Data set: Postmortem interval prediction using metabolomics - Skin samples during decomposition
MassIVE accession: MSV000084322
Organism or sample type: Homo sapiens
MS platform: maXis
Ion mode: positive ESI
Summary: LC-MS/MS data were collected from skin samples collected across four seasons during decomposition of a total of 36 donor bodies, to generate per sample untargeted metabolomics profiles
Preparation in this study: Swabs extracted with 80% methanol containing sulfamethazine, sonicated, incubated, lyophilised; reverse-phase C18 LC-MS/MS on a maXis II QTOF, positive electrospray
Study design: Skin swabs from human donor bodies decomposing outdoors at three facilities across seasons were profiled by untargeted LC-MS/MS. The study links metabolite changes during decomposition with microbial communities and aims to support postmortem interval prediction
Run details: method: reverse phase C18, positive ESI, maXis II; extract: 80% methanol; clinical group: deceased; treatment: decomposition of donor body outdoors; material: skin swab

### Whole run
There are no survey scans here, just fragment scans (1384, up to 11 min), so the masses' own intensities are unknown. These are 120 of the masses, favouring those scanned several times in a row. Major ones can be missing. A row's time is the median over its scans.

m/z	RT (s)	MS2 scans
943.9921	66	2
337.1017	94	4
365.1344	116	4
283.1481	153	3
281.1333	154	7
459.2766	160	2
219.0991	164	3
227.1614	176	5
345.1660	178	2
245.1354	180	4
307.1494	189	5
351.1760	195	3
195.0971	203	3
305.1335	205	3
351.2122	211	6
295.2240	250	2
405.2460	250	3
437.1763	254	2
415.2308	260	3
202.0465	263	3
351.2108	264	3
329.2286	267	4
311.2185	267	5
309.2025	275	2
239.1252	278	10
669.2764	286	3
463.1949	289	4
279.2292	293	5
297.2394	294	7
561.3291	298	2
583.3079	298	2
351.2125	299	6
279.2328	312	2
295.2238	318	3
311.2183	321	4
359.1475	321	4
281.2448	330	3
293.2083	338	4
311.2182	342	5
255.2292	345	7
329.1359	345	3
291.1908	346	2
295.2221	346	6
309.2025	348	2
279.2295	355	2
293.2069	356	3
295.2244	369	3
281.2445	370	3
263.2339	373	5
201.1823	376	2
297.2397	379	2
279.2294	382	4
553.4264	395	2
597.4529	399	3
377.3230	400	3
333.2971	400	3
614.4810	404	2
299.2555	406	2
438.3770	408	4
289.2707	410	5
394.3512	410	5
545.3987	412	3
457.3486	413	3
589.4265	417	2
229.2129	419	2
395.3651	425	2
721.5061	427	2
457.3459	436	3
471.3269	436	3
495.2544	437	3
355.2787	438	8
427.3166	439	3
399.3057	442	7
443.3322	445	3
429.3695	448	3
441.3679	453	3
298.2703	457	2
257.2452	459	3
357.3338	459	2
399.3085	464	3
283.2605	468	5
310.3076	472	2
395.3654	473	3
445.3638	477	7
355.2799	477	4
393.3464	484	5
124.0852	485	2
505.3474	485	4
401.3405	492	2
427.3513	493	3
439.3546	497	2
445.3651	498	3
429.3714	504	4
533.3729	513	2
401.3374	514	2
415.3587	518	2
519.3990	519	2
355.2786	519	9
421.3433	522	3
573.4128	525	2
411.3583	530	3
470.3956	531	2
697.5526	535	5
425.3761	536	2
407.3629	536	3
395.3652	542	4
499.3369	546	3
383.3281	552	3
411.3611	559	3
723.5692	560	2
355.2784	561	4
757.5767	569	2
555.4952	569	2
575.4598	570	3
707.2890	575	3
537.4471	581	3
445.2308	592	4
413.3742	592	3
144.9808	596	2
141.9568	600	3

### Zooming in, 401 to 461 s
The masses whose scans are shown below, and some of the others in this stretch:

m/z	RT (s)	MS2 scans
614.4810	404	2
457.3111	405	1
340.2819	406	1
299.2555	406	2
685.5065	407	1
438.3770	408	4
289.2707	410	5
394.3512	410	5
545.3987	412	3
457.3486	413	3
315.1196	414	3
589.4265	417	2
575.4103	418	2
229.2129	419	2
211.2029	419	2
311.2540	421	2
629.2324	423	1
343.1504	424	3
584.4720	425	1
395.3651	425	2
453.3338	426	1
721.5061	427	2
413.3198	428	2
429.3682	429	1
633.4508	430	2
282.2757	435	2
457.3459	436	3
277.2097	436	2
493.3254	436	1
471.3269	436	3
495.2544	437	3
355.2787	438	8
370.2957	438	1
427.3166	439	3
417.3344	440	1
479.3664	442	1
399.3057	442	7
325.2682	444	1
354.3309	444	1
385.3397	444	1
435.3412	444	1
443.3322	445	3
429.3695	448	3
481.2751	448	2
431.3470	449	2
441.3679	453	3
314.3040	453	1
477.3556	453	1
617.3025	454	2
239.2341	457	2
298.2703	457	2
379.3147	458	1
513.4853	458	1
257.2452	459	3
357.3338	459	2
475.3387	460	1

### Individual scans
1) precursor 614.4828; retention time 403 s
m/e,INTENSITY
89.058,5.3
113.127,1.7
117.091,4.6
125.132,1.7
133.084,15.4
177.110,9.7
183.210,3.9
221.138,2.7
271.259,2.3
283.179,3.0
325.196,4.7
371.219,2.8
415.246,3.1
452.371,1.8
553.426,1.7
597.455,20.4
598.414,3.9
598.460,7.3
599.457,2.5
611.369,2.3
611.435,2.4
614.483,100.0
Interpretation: Assigned ions: 597.455 C31H65O10+, 117.091 C6H13O2+, 89.058 C4H9O2+. Tentative composition C31H68NO10+.

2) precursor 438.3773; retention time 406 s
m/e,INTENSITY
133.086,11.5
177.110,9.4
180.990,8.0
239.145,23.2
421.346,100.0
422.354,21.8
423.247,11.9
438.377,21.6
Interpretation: Tentative composition C23H52NO6+. This scan alone may not settle the call.

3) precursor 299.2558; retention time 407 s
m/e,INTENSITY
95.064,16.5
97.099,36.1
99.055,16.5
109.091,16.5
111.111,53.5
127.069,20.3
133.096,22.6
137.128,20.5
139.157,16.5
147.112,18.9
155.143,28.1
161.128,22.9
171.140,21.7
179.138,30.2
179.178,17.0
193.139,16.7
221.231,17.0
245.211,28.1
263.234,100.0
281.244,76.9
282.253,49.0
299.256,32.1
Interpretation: Ion formula C18H35O3+; adduct and structure open. This scan alone may not settle the call. Much of the strong signal is not assigned to this ion.

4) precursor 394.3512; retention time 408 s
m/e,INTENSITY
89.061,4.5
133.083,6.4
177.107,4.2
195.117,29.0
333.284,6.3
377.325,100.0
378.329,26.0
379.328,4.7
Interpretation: C21H48NO5+; most likely C21H44O5 as [M+NH4]+. No structure assigned. (p = 0.92). Likely class: Organooxygen compounds. This scan alone may not settle the call.
Structure candidates for C21H44O5 [M+NH4]+, most likely first: 2-[2-[2-(2-tridecoxyethoxy)ethoxy]ethoxy]ethanol, CCCCCCCCCCCCCOCCOCCOCCOCCO 21%; 2-[2-[2-[2-(11-methyldodecoxy)ethoxy]ethoxy]ethoxy]ethanol, CC(C)CCCCCCCCCCOCCOCCOCCOCCO 9%; CCCCCCCCCC(C)CCOCCOCCOCCOCCO (in silico) 3%; something else 67%

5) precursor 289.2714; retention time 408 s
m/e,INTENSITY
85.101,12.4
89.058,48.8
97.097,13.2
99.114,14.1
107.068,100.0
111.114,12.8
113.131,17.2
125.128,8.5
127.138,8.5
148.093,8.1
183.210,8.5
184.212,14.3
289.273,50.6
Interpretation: Ion formula C17H37O3+; adduct and structure open. This scan alone may not settle the call. Much of the strong signal is not assigned to this ion.

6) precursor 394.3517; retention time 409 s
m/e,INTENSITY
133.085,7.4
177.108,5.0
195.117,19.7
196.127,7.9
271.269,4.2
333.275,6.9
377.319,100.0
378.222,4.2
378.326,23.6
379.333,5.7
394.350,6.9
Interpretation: Ion formula C21H48NO5+; adduct and structure open. This scan alone may not settle the call. Much of the strong signal is not assigned to this ion.

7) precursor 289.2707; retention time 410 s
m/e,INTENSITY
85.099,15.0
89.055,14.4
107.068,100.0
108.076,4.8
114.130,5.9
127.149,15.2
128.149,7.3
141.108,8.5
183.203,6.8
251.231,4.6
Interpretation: Ion formula C17H37O3+; adduct and structure open. This scan alone may not settle the call. Much of the strong signal is not assigned to this ion.

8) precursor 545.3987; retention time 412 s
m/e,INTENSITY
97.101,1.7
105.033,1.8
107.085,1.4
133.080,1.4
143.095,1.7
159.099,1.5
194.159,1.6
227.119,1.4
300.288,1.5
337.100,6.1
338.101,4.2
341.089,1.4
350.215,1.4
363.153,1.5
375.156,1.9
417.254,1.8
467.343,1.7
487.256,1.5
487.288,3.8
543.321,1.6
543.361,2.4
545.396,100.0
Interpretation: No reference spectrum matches. No formula scored well. Low-mass fragments fit 97.101 C7H13+.

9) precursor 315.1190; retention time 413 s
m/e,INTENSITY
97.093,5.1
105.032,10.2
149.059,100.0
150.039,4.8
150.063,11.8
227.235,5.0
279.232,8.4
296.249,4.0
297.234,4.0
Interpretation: Tentatively Diethylene glycol dibenzoate, O=C(OCCOCCOC(=O)c1ccccc1)c1ccccc1 (C18H18O5, [M+H]+). This scan alone may not settle the call. (p = 0.62).
Structure candidates for C18H18O5 [M+H]+, most likely first: Diethylene glycol dibenzoate, O=C(OCCOCCOC(=O)c1ccccc1)c1ccccc1 62%; something else 38%

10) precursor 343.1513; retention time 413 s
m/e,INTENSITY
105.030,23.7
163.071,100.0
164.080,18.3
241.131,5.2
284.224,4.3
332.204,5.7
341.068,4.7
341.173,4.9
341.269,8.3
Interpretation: Tentative composition C20H23O5+. This scan alone may not settle the call. Much of the strong signal is not assigned to this ion.

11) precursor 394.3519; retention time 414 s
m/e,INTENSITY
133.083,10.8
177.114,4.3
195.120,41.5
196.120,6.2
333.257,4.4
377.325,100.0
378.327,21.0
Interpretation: Tentative composition C21H48NO5+. (p = 0.83) Likely class: Organooxygen compounds. This scan alone may not settle the call.

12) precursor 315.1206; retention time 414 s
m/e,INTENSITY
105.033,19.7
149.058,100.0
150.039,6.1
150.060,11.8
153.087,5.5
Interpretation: Ion formula C18H19O5+; adduct and structure open. This scan alone may not settle the call. Much of the strong signal is not assigned to this ion.

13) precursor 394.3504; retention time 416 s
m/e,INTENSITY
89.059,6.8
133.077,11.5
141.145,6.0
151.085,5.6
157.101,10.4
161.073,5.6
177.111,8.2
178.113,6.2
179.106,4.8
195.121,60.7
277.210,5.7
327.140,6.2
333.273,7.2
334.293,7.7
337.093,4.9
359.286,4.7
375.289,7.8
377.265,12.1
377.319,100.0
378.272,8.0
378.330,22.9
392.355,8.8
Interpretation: Ion formula C21H48NO5+; adduct and structure open. This scan alone may not settle the call.

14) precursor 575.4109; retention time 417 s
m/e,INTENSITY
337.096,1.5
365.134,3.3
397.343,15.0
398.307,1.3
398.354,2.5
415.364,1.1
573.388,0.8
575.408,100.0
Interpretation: Tentative composition C29H60NaO9+. Another ion of the same compound would help confirm this. (p = 0.70)

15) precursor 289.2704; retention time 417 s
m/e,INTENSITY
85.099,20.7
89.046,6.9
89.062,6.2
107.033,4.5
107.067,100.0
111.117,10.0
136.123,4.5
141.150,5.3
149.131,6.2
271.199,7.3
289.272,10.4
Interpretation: Ion formula C17H37O3+; adduct and structure open. This scan alone may not settle the call. Much of the strong signal is not assigned to this ion.

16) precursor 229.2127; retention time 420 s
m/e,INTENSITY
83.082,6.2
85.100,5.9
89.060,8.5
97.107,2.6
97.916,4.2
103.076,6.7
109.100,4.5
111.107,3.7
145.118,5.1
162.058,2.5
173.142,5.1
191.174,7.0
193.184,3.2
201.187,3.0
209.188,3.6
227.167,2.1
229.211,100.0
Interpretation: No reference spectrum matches. No formula scored well. Low-mass fragments fit 85.100 C6H13+.

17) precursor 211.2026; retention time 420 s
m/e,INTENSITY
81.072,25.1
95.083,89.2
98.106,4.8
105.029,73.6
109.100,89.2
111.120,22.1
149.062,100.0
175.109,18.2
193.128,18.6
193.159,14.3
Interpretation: Tentative composition C14H27O+. This scan alone may not settle the call. Much of the strong signal is not assigned to this ion.

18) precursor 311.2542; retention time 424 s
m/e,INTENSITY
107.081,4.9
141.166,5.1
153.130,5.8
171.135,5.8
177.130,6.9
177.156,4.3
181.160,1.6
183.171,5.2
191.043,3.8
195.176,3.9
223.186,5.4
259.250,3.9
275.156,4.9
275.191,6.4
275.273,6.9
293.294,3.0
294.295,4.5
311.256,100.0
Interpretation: Tentative composition C19H35O3+. This scan alone may not settle the call.

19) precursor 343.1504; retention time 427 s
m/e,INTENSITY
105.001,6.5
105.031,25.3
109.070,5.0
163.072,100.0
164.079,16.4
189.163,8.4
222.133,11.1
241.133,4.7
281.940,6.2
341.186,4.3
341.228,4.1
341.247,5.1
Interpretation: Ion formula C20H23O5+; adduct and structure open. This scan alone may not settle the call. Much of the strong signal is not assigned to this ion.

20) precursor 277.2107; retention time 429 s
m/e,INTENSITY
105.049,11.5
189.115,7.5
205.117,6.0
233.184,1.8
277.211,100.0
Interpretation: Tentative composition C16H30NaO2+. Another ion of the same compound would help confirm this.

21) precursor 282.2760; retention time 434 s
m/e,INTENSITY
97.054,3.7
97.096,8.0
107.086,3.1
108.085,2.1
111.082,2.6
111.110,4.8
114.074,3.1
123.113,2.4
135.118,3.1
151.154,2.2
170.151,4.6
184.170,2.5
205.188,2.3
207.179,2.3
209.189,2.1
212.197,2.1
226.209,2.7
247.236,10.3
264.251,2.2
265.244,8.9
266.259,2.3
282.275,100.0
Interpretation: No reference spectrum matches. No formula scored well.

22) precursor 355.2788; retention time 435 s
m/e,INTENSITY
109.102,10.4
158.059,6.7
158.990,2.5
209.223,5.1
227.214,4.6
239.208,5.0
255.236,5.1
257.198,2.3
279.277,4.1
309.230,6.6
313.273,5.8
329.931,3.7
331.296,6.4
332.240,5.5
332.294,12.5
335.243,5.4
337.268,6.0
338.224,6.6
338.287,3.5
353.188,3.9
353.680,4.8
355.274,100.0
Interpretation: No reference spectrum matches. No formula scored well. Precursor loses H2O to 337.268, C6H10O4 to 209.223. Low-mass fragments fit 109.102 C8H13+.

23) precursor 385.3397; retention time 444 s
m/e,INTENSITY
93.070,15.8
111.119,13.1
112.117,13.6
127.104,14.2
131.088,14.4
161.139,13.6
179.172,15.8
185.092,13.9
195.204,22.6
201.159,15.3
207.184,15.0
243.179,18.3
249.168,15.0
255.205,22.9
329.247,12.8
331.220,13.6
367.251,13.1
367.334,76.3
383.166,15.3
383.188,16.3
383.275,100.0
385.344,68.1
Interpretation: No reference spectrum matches. No formula scored well. Low-mass fragments fit 161.139 C6H17N4O+.

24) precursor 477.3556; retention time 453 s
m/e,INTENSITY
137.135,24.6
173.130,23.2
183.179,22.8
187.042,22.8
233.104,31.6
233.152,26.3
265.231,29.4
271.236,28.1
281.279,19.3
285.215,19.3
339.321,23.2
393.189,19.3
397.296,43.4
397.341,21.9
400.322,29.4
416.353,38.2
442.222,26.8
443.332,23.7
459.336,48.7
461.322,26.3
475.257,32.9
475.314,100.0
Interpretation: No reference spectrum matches. No formula scored well.

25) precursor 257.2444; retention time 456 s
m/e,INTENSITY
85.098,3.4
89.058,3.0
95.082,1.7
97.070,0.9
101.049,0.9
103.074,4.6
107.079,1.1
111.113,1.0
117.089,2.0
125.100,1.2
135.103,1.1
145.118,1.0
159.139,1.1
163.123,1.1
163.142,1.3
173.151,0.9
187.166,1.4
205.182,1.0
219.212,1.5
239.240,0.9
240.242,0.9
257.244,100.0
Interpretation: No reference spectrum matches. No formula scored well.

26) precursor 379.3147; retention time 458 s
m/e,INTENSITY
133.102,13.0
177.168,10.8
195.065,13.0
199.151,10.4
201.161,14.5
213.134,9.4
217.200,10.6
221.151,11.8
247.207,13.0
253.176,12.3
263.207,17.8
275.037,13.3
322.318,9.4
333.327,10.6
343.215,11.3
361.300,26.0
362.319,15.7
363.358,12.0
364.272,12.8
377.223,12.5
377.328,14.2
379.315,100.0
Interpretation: Tentative composition C22H44NaO3+. Another ion of the same compound would help confirm this.

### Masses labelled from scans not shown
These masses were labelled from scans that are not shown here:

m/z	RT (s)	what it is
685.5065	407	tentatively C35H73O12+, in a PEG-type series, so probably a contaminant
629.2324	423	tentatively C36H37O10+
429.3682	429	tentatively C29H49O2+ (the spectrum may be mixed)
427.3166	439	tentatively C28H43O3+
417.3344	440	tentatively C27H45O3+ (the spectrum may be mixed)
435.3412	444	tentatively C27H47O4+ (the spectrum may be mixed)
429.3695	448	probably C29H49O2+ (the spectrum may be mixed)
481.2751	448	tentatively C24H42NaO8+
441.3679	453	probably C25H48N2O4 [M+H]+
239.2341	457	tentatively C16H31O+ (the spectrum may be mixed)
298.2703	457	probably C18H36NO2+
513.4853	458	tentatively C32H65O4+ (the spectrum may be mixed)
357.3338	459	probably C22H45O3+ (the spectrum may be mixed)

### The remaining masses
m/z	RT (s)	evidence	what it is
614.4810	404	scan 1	tentatively C31H68NO10+, in a PEG-type series, so probably a contaminant
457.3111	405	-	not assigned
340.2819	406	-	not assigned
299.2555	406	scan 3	probably C18H35O3+ (the spectrum may be mixed)
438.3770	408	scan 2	tentatively C23H52NO6+
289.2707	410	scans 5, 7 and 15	probably C17H37O3+ (the spectrum may be mixed), in a PEG-type series, so probably a contaminant
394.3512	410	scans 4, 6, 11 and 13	probably C21H44O5 [M+NH4]+
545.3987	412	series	probably an ethoxylated polymer, in a series 44.026 Da apart in neutral mass
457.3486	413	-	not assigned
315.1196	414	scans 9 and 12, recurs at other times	tentatively Diethylene glycol dibenzoate, C18H18O5 [M+H]+, usually a lab contaminant (perhaps background, or a peak's tail)
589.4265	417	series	probably an ethoxylated polymer, in a series 44.026 Da apart in neutral mass
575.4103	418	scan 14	tentatively C29H60NaO9+
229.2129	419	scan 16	not assigned
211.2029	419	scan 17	tentatively C14H27O+ (the spectrum may be mixed)
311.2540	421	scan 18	tentatively C19H35O3+, in a PEG-type series, so probably a contaminant
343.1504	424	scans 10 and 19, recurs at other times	tentatively C20H23O5+ (the spectrum may be mixed) (perhaps background, or a peak's tail)
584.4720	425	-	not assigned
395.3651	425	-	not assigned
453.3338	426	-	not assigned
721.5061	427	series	probably an ethoxylated polymer, in a series 44.026 Da apart in neutral mass
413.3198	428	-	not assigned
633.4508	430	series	probably an ethoxylated polymer, in a series 44.026 Da apart in neutral mass
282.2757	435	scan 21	not assigned
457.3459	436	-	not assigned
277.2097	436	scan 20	tentatively C16H30NaO2+
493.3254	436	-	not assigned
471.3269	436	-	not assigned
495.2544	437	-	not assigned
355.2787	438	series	probably an ethoxylated polymer, in a series 44.026 Da apart in neutral mass
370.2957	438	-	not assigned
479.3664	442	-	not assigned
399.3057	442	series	probably an ethoxylated polymer, in a series 44.026 Da apart in neutral mass
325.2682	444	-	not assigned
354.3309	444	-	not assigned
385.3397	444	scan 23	not assigned
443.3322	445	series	probably an ethoxylated polymer, in a series 44.026 Da apart in neutral mass
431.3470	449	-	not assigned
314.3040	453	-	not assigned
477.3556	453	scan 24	not assigned
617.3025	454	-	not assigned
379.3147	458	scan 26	tentatively C22H44NaO3+
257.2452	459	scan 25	not assigned
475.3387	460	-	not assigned